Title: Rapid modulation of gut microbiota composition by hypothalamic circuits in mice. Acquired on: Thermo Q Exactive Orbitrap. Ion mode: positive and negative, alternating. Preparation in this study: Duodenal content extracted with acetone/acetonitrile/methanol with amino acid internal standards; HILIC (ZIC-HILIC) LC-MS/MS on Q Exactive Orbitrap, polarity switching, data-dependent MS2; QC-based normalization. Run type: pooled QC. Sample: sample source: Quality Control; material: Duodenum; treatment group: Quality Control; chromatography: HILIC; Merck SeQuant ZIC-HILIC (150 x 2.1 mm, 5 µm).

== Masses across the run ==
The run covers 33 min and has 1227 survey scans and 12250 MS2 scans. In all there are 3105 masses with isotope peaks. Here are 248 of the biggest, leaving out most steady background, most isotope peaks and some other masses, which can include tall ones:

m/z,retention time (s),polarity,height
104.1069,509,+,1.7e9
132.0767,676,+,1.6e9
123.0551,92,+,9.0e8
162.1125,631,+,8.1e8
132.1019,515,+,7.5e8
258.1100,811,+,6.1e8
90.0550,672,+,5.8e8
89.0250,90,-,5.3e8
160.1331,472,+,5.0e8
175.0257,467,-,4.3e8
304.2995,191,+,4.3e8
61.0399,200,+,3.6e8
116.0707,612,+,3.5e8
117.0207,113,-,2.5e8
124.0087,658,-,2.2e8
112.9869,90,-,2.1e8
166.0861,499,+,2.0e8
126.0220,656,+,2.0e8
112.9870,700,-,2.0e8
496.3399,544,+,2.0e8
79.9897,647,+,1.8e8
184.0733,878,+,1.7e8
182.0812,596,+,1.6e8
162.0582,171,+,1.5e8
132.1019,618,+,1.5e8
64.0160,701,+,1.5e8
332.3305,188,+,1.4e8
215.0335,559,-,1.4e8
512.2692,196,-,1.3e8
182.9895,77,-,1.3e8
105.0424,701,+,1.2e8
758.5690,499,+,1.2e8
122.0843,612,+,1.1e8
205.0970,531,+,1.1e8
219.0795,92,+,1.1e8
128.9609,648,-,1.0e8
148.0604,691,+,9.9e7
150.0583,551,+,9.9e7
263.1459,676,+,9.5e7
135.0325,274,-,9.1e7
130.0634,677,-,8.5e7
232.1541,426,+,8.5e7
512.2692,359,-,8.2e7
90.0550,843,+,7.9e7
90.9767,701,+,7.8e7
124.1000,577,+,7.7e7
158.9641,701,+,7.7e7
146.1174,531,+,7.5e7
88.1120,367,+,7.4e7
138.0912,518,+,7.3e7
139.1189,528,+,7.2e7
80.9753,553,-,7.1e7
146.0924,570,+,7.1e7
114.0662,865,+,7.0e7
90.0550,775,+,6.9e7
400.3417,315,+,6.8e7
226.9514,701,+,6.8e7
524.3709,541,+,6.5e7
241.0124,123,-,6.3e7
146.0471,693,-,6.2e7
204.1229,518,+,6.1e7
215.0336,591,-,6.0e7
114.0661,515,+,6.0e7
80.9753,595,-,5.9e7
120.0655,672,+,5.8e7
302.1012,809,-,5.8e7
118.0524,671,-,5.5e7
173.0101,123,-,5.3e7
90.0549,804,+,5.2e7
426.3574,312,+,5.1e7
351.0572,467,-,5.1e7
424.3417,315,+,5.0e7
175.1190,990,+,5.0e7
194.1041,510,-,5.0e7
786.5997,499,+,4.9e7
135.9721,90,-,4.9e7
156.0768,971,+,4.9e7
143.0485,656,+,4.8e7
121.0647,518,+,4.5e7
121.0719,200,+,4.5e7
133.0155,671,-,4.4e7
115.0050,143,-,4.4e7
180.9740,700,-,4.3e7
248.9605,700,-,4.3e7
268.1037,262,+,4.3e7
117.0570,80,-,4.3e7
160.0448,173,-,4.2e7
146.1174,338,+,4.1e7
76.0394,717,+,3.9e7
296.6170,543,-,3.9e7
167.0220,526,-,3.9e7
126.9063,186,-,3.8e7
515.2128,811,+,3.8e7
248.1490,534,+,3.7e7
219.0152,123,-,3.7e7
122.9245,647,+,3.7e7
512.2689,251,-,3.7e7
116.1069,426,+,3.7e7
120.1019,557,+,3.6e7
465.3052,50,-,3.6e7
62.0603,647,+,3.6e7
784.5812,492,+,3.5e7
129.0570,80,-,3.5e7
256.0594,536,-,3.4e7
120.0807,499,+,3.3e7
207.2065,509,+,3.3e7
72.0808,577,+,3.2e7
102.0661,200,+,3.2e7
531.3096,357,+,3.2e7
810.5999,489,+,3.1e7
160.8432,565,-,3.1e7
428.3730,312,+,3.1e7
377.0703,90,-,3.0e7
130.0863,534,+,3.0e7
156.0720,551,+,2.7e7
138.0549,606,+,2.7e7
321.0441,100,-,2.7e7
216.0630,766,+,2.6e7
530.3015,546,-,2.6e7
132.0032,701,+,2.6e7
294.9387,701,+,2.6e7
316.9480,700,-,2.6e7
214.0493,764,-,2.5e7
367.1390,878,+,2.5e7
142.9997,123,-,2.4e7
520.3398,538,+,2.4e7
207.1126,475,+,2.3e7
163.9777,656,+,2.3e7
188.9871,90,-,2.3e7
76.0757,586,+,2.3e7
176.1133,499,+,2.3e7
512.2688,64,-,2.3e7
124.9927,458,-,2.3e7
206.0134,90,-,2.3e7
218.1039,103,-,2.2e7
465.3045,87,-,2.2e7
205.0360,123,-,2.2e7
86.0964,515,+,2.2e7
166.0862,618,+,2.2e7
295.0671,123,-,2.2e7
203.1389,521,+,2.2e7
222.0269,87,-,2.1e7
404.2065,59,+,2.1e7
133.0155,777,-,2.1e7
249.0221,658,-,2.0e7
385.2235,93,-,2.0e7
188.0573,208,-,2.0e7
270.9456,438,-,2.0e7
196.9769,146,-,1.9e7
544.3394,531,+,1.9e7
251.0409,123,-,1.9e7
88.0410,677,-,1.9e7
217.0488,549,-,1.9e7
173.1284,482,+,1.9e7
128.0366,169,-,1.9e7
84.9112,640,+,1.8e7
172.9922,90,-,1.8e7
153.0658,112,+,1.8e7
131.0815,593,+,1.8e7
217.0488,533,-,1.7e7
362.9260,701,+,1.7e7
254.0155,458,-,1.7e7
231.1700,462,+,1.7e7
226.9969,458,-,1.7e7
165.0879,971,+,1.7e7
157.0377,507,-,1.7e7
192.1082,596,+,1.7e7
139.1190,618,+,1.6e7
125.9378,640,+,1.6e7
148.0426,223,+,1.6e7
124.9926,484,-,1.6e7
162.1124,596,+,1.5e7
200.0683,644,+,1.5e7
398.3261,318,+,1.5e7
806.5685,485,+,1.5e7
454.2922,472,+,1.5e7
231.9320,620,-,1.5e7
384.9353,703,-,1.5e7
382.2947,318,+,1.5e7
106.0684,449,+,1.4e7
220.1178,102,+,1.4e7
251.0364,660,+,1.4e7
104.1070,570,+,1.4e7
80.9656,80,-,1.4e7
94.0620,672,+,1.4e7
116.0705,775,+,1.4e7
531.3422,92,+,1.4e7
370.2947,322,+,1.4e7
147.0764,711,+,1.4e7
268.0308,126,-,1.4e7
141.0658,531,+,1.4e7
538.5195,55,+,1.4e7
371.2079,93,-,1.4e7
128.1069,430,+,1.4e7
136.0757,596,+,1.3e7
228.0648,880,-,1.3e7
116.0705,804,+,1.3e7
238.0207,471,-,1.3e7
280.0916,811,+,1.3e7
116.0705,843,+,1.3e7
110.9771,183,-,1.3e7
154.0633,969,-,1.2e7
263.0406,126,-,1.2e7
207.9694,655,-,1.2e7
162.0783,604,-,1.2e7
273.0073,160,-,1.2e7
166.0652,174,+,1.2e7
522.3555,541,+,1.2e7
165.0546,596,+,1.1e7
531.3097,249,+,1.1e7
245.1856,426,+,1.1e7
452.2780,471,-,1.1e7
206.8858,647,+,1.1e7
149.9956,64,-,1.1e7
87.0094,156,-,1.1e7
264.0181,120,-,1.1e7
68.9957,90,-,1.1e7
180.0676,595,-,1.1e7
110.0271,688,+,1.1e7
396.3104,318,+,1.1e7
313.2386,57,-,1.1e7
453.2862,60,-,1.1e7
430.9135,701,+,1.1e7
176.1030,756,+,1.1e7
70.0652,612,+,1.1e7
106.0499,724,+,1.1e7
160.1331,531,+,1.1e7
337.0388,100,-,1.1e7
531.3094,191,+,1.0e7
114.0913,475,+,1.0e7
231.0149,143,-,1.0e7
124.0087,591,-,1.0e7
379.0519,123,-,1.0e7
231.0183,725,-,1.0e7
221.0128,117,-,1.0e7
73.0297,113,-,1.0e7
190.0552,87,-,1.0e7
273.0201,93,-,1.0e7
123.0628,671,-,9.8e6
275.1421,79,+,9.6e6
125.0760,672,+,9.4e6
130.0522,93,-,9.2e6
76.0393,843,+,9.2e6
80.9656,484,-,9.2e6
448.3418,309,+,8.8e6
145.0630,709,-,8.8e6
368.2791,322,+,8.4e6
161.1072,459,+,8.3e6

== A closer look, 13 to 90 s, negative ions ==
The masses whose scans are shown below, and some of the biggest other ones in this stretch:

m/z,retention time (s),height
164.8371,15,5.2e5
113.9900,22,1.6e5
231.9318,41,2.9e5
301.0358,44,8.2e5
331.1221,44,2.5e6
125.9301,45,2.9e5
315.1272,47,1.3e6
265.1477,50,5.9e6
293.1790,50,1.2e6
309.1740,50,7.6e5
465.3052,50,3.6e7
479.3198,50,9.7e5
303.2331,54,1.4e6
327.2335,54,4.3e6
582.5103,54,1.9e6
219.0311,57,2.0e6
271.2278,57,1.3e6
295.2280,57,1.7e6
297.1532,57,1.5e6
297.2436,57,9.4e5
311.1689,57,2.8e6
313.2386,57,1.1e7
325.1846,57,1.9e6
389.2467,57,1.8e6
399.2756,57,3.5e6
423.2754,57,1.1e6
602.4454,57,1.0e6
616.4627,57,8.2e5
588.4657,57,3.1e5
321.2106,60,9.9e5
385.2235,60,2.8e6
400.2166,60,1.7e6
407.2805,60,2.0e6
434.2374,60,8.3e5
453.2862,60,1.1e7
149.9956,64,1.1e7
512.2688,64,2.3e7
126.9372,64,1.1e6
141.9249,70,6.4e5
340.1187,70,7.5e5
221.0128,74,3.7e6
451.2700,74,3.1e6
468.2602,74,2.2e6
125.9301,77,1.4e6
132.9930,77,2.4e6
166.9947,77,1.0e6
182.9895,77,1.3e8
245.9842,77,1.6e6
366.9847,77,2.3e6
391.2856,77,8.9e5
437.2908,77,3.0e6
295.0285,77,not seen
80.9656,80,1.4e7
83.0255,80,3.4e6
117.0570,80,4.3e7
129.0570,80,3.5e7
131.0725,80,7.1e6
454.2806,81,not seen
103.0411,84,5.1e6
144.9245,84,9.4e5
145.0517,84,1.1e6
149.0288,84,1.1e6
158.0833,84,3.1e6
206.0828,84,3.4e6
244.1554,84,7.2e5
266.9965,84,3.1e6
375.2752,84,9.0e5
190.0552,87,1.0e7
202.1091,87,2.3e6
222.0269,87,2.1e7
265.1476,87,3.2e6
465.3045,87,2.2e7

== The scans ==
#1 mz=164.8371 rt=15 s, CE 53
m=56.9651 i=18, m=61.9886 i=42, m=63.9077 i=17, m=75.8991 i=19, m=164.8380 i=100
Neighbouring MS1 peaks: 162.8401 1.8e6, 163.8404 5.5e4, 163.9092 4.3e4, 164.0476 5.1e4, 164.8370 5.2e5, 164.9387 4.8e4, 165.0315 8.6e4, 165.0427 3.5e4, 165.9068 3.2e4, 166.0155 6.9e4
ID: Likely inorganic or metal-containing ion. (p = 0.65)

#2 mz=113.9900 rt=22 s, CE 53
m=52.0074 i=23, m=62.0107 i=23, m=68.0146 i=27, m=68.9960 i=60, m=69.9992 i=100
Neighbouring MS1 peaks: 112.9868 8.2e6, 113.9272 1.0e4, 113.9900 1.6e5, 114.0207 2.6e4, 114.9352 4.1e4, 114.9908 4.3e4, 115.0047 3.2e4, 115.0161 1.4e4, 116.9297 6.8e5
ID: Precursor loses CO2 to 69.9992. Fragments with one fitting formula: 68.0146 C3H2NO-. No confident formula. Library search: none.

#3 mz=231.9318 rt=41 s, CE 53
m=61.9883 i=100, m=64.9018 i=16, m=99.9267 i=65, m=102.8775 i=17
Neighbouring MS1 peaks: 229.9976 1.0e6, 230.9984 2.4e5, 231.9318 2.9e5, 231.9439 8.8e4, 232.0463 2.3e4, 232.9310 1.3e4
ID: Likely inorganic or metal-containing ion. (p = 0.65)

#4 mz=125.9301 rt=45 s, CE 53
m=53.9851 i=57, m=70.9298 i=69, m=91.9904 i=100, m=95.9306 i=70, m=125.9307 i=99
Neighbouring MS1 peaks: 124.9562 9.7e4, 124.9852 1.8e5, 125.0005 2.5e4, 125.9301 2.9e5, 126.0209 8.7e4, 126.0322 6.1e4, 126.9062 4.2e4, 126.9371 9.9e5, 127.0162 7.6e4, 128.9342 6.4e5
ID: Likely inorganic or metal-containing ion. (p = 0.65)

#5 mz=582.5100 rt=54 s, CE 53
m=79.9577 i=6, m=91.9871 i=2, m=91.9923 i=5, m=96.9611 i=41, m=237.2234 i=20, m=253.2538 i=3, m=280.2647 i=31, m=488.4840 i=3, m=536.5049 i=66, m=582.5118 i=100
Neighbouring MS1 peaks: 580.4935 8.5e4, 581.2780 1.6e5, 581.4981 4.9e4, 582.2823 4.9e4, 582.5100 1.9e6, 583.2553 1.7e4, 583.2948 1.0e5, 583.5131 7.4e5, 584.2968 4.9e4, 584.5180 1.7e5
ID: The ion is C35H68NO5-. (p = 1.00). Class: Sphingolipids.
Peak formulas, by exact mass: 237.2234 C16H29O- | 253.2538 C17H33O- | 280.2647 C18H34NO- | 488.4840 C33H62NO- loss of C2H6O4 | 536.5049 C34H66NO3- loss of CH2O2 | 582.5118 C35H68NO5- precursor

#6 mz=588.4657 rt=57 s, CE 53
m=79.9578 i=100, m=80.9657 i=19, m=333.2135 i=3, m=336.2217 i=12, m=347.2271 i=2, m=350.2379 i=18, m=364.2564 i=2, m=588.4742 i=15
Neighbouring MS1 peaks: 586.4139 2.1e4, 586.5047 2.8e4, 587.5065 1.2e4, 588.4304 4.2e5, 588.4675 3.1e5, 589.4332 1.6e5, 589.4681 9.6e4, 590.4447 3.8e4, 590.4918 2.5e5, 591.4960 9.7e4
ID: C33H66NO5S-; most likely C33H67NO5S as [M-H]-. No structure assigned. (p = 0.98). Class: Fatty Acyls.
Structure candidates for C33H67NO5S [M-H]-, most likely first: 3-hydroxy-2-(pentadecanoylamino)octadecane-1-sulfonic acid, CCCCCCCCCCCCCCCC(O)C(CS(=O)(=O)O)NC(=O)CCCCCCCCCCCCCC 0.07 | 2-(hexadecanoylamino)-3-hydroxyheptadecane-1-sulfonic acid, CCCCCCCCCCCCCCCC(=O)NC(CS(=O)(=O)O)C(O)CCCCCCCCCCCCCC 0.04 | not listed 0.89
Peak formulas, by exact mass: 80.9657 HO3S- | 336.2217 C16H34NO4S- | 350.2379 C17H36NO4S- | 588.4742 C33H66NO5S- precursor

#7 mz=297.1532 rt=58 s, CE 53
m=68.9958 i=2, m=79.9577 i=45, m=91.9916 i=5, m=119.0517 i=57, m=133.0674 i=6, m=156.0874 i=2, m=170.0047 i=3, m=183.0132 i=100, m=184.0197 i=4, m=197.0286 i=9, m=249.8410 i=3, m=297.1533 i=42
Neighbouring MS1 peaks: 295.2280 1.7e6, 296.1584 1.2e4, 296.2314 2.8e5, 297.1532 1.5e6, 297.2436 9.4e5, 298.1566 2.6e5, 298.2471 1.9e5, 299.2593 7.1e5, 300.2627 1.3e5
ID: Tentatively 4-decan-3-ylbenzenesulfonic acid, CCCCCCCC(CC)c1ccc(S(=O)(=O)O)cc1 or a related isomer (C16H26O3S, [M-H]-). (p = 0.51). Class: Benzene and substituted derivatives.
Structure candidates for C16H26O3S [M-H]-, most likely first: 4-decan-3-ylbenzenesulfonic acid, CCCCCCCC(CC)c1ccc(S(=O)(=O)O)cc1 0.26 | 4-decan-5-ylbenzenesulfonic acid, CCCCCC(CCCC)c1ccc(S(=O)(=O)O)cc1 0.13 | C10-LAS, CCCCCCC(CCC)c1ccc(S(=O)(=O)O)cc1 0.10 | 4-decan-2-ylbenzenesulfonic acid, CCCCCCCCC(C)c1ccc(S(=O)(=O)O)cc1 0.09 | not listed 0.42
Peak formulas, by exact mass: 183.0132 C8H7O3S- | 197.0286 C9H9O3S- | 297.1533 C16H25O3S- precursor

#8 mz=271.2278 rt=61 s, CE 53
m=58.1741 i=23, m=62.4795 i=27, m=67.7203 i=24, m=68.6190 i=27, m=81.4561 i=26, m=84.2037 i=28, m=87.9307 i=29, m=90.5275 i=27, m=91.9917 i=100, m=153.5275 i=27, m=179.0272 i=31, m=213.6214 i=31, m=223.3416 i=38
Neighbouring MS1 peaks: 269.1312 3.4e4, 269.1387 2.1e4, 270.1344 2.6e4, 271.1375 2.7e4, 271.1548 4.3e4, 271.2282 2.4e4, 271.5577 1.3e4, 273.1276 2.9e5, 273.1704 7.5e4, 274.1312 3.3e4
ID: Best ion formula, uncertain: C16H31O3-. Much of the strong signal is not assigned to this ion. The spectrum may be mixed.

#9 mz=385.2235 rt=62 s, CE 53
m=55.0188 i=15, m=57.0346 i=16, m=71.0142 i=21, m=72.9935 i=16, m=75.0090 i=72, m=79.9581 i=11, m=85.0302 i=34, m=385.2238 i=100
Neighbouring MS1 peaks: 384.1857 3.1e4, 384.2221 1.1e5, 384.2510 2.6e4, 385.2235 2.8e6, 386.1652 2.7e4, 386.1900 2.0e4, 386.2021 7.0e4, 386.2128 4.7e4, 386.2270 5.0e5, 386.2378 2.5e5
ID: Best ion formula, uncertain: C20H33O7-. (p = 0.67).
Peak formulas, by exact mass: 55.0188 C3H3O- | 57.0346 C3H5O- | 71.0142 C3H3O2- | 72.9935 C2HO3- | 75.0090 C2H3O3- | 85.0302 C4H5O2- | 385.2238 C20H33O7- precursor

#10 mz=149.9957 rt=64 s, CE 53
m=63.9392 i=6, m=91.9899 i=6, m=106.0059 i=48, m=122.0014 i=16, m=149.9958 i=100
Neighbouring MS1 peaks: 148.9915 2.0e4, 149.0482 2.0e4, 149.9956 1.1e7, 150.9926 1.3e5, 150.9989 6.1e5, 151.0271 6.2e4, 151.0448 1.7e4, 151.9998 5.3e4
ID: Best ion formula, uncertain: C3H5NO4P-. (p = 0.61).
Peak formulas, by exact mass: 122.0014 C2H5NO3P- loss of CO | 149.9958 C3H5NO4P- precursor

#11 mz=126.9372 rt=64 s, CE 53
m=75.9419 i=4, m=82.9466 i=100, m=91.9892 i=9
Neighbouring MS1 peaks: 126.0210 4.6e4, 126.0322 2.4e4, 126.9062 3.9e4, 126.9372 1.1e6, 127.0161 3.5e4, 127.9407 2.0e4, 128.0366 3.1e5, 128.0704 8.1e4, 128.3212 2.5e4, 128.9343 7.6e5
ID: Likely inorganic or metal-containing ion. This scan alone may not settle the call. (p = 0.78)

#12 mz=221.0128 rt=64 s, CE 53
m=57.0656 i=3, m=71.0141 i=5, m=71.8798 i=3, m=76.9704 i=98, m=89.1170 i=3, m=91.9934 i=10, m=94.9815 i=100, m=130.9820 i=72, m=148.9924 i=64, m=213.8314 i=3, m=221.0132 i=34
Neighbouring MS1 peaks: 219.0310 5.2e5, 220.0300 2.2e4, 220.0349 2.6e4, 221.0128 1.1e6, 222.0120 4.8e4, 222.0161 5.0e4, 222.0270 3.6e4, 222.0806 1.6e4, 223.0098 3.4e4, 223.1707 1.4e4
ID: Likely inorganic or metal-containing ion. (p = 0.80)

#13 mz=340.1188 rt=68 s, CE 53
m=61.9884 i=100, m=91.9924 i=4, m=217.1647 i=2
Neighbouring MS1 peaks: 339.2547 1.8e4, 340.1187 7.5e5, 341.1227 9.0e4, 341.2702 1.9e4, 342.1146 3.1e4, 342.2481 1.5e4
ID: Formula candidates: C19H18NO5-, score 0.85; C11H22N3O7S-, score 0.13. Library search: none.

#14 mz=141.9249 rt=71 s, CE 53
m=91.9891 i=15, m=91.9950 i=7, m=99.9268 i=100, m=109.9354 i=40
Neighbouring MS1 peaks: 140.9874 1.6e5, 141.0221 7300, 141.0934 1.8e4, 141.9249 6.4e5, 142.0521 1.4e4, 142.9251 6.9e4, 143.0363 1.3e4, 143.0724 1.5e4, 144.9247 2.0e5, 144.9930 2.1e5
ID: Likely inorganic or metal-containing ion. This scan alone may not settle the call. (p = 0.78)

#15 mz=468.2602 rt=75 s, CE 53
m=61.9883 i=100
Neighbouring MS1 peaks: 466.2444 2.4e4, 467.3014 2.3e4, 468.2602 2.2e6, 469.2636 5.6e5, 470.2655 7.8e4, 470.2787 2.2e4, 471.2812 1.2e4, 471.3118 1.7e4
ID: Best ion formula, uncertain: C24H38NO8-. This scan alone may not settle the call. (p = 0.86)

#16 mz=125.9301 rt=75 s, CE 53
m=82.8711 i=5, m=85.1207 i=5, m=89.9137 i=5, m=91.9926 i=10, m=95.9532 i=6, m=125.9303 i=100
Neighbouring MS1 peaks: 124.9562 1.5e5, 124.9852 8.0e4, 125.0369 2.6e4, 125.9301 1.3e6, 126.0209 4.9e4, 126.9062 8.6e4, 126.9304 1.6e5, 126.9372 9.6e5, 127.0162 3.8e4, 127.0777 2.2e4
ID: Likely inorganic or metal-containing ion. This scan alone may not settle the call. (p = 0.78)

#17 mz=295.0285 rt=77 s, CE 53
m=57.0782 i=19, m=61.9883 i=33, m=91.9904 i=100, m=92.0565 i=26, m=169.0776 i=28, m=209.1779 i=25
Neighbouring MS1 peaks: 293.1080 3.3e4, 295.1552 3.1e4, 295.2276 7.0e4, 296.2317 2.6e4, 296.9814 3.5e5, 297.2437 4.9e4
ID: Formula candidates: C13H9ClFN2O3-, score 0.19; C12H9FN2O4P-, score 0.08. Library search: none.

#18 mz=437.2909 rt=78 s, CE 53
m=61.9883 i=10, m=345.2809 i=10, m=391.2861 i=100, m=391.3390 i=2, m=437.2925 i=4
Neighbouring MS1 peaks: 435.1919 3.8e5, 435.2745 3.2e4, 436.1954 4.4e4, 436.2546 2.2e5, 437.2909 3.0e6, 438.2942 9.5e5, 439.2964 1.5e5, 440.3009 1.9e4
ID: Level 2: Deoxycholic acid | C24H40O4 | [M+HCOO]- | CC(CCC(=O)O)C1CCC2C3CCC4CC(O)CCC4(C)C3CC(O)C12C Ambiguous: Isodeoxycholic acid (CC(CCC(=O)O)C1CCC2C3C(O)CC4CCCCC4(C)C3CC(O)C12C) fits too. Class: Lipids and lipid-like molecules / Steroids and steroid derivatives.
Peak formulas, by exact mass: 345.2809 C23H37O2- loss of C2H4O4 | 391.2861 C24H39O4- loss of CH2O2 | 437.2925 C25H41O6- precursor

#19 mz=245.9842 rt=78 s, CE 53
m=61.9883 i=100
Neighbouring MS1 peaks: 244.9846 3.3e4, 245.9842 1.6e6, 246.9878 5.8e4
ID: Formula candidates: C4H9NO7PS-, score 0.22. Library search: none.

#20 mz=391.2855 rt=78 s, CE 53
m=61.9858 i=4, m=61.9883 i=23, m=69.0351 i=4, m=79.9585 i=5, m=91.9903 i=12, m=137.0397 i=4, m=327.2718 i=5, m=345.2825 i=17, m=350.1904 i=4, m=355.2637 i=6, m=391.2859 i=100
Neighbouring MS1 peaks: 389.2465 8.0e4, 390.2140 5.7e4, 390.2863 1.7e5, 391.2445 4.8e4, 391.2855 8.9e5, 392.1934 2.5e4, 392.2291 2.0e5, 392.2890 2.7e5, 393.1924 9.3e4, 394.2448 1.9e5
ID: Elutes with scan 18, and the two masses fit one molecule, C24H40O4, as [M+HCOO]- there and [M-H]- here. So this ion is probably C24H39O4-.

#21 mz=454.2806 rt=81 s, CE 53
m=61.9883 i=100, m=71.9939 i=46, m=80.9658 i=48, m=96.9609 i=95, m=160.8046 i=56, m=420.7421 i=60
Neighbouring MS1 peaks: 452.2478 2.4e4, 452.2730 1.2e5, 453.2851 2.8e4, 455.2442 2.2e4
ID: Best ion formula, uncertain: C24H40NO7-. This scan alone may not settle the call. Much of the strong signal is not assigned to this ion.

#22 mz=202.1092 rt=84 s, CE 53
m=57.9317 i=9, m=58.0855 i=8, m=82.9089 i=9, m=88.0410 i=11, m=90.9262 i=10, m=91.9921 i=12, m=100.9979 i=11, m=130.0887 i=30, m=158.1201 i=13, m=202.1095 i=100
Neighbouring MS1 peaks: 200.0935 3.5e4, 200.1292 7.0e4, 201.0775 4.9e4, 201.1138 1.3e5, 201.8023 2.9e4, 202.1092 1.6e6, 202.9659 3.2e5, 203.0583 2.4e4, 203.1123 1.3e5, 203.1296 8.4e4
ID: Best ion formula, uncertain: C9H16NO4-. This scan alone may not settle the call.

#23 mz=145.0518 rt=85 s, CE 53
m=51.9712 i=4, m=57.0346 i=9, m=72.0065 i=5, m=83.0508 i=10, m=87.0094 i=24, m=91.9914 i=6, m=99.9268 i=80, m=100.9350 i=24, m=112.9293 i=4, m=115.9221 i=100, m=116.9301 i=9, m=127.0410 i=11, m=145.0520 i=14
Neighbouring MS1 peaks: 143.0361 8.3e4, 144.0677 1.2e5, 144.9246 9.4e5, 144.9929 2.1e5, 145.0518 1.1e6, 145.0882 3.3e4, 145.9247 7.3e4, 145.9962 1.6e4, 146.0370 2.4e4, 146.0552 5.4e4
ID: Fragments with one fitting formula: 57.0346 C3H5O-. No confident formula. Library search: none. The spectrum may be mixed.

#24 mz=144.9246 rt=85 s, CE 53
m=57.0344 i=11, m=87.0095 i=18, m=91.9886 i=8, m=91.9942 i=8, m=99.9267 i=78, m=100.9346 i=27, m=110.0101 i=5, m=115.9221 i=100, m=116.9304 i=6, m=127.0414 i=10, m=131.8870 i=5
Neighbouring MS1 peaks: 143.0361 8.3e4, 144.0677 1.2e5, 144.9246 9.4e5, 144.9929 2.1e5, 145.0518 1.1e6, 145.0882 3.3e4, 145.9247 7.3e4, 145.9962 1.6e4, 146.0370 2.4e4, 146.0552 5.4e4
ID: Likely inorganic or metal-containing ion. (p = 0.80) The spectrum may be mixed.

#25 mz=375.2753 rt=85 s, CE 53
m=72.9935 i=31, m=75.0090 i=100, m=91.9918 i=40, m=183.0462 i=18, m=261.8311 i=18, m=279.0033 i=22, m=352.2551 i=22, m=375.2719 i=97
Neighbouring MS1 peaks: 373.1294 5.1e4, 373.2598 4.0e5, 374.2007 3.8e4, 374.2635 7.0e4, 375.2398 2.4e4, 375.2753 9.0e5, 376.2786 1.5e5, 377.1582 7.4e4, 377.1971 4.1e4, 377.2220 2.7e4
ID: Fragments with one fitting formula: 75.0090 C2H3O3-, 72.9935 C2HO3-. No confident formula. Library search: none.

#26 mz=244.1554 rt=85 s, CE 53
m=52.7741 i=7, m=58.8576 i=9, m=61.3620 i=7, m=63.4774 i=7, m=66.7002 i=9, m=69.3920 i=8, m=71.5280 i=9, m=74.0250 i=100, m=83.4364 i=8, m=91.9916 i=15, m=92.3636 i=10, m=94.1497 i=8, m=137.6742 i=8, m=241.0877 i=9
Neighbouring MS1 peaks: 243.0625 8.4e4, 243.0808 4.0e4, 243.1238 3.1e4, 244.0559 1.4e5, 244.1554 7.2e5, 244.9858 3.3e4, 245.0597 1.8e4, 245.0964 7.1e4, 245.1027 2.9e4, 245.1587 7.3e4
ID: C12H22NO4-; most likely C12H23NO4 as [M-H]-. No structure assigned. (p = 0.88). Class: Carboxylic acids and derivatives.
Peak formulas, by exact mass: 74.0250 C2H4NO2-

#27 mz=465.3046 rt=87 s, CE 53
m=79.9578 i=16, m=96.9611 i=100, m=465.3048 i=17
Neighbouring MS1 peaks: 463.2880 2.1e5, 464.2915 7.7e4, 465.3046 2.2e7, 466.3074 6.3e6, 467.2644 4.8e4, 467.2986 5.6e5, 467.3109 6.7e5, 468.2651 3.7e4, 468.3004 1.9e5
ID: Likely cholesterol sulfate, CC(C)CCCC(C)C1CCC2C3CC=C4CC(OS(=O)(=O)O)CCC4(C)C3CCC12C or a close isomer (C27H46O4S, [M-H]-). (p = 0.79). Class: Steroids and steroid derivatives. This scan alone may not settle the call.
Structure candidates for C27H46O4S [M-H]-, most likely first: cholesterol sulfate, CC(C)CCCC(C)C1CCC2C3CC=C4CC(OS(=O)(=O)O)CCC4(C)C3CCC12C 0.42 | not listed 0.58
Peak formulas, by exact mass: 96.9611 HO4S- | 465.3048 C27H45O4S- precursor

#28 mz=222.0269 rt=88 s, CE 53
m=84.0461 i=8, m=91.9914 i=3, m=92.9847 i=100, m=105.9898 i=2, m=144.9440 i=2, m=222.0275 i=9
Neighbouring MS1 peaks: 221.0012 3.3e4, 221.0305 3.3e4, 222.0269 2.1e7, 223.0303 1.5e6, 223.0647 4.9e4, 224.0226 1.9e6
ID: C7H12NO3S2-; most likely C7H13NO3S2 as [M-H]-. No structure assigned. (p = 0.83). Class: Carboxylic acids and derivatives.
Structure candidates for C7H13NO3S2 [M-H]-, most likely first: 2-acetamido-3-(methylsulfanylmethylsulfanyl)propanoic acid, CSCSCC(NC(C)=O)C(=O)O 0.48 | CCSSCC(NC(C)=O)C(=O)O (in silico) 0.03 | not listed 0.49
Peak formulas, by exact mass: 84.0461 C4H6NO- | 92.9847 C2H5S2- | 222.0275 C7H12NO3S2- precursor

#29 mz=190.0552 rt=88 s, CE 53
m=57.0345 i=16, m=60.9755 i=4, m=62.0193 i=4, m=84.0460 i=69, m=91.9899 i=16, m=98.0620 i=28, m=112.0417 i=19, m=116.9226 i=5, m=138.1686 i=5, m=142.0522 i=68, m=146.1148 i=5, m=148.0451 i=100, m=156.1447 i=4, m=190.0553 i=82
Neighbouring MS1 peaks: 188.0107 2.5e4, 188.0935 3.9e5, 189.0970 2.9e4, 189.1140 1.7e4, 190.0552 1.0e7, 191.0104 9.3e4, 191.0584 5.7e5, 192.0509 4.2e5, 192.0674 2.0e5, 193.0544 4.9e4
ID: Precursor loses C2H2O to 148.0451, CH4S to 142.0522. Fragments with one fitting formula: 84.0460 C4H6NO-, 57.0345 C3H5O-. No confident formula. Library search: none.

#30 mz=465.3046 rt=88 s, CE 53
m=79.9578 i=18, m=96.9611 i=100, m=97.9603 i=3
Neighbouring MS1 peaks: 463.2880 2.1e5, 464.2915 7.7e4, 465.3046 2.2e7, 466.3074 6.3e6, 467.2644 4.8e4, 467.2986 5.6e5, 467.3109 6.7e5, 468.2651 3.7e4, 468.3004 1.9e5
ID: Likely cholesterol sulfate, CC(C)CCCC(C)C1CCC2C3CC=C4CC(OS(=O)(=O)O)CCC4(C)C3CCC12C or a close isomer (C27H46O4S, [M-H]-). (p = 0.79). Class: Steroids and steroid derivatives. This scan alone may not settle the call.
Structure candidates for C27H46O4S [M-H]-, most likely first: cholesterol sulfate, CC(C)CCCC(C)C1CCC2C3CC=C4CC(OS(=O)(=O)O)CCC4(C)C3CCC12C 0.46 | not listed 0.54
Peak formulas, by exact mass: 96.9611 HO4S-

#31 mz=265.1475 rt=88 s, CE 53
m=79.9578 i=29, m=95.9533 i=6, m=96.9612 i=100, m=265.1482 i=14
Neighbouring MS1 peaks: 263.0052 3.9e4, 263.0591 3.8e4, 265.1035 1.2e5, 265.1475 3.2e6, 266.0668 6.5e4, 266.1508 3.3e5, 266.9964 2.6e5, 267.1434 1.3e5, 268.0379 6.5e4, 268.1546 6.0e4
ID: Best ion formula, uncertain: C12H25O4S-. (p = 0.69). Class: Organic sulfuric acids and derivatives. This scan alone may not settle the call.
Structure candidates for C12H26O4S [M-H]-, most likely first: Dodecyl sulfate, CCCCCCCCCCCCOS(=O)(=O)O 0.19 | not listed 0.81
Peak formulas, by exact mass: 96.9612 HO4S- | 265.1482 C12H25O4S- precursor

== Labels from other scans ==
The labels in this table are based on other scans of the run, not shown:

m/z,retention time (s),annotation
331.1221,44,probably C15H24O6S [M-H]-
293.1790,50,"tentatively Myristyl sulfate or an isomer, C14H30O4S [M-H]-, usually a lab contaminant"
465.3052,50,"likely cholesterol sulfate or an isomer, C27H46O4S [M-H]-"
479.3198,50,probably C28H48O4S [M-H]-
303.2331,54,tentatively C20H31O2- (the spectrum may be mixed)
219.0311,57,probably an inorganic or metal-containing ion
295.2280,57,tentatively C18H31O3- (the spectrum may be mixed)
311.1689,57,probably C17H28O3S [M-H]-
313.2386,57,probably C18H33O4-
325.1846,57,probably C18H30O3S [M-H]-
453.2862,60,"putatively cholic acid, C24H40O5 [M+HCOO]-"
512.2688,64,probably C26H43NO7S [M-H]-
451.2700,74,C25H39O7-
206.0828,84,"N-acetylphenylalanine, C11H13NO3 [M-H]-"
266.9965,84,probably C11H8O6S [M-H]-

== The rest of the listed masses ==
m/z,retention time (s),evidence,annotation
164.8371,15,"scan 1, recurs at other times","probably an inorganic or metal-containing ion (perhaps background, or a peak's tail)"
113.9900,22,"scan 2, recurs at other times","no label (perhaps background, or a peak's tail)"
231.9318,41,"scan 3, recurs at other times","probably an inorganic or metal-containing ion (perhaps background, or a peak's tail)"
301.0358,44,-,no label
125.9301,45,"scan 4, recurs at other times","probably an inorganic or metal-containing ion (perhaps background, or a peak's tail)"
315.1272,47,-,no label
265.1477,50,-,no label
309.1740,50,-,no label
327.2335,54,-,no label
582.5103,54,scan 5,C35H68NO5-
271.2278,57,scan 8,tentatively C16H31O3- (the spectrum may be mixed)
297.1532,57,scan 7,"tentatively 4-decan-3-ylbenzenesulfonic acid or an isomer, C16H26O3S [M-H]-, usually a lab contaminant"
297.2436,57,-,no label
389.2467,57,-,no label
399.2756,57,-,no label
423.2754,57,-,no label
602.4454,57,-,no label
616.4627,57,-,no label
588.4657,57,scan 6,probably C33H67NO5S [M-H]-
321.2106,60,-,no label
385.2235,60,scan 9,tentatively C20H33O7-
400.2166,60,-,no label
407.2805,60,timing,probably [M-H]- of the molecule that gives 453.2862 (putatively cholic acid)
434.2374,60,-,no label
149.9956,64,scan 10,tentatively C3H5NO4P-
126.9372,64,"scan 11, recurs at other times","probably an inorganic or metal-containing ion (perhaps background, or a peak's tail)"
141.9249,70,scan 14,probably an inorganic or metal-containing ion
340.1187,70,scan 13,no label
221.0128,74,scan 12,probably an inorganic or metal-containing ion
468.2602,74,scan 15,tentatively C24H38NO8-
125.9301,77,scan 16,probably an inorganic or metal-containing ion
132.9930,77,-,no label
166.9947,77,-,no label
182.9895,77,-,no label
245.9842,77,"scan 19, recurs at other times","no label (perhaps background, or a peak's tail)"
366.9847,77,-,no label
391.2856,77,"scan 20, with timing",probably [M-H]- of the molecule that gives 437.2908 (putatively Deoxycholic acid or an isomer)
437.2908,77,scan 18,"putatively Deoxycholic acid or an isomer, C24H40O4 [M+HCOO]-"
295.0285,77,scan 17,no label
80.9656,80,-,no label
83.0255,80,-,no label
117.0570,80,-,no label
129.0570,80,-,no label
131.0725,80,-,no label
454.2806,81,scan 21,"tentatively C24H40NO7- (the spectrum may be mixed) (not in the survey scan, so doubtful)"
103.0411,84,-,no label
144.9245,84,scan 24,probably an inorganic or metal-containing ion
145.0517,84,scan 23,no label
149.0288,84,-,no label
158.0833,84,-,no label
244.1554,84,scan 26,probably C12H23NO4 [M-H]-
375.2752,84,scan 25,no label
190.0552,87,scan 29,no label
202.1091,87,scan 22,tentatively C9H16NO4-
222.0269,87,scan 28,probably C7H13NO3S2 [M-H]-
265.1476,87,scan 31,tentatively C12H25O4S-
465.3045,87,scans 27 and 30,"likely cholesterol sulfate or an isomer, C27H46O4S [M-H]-"

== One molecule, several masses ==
- At 60 s, 2 masses probably come from one molecule, putatively cholic acid (C24H40O5): 453.2862 [M+HCOO]- and 407.2805 [M-H]-.
- At 77 s, 2 masses probably come from one molecule, putatively Deoxycholic acid or an isomer (C24H40O4): 437.2908 [M+HCOO]- and 391.2856 [M-H]-.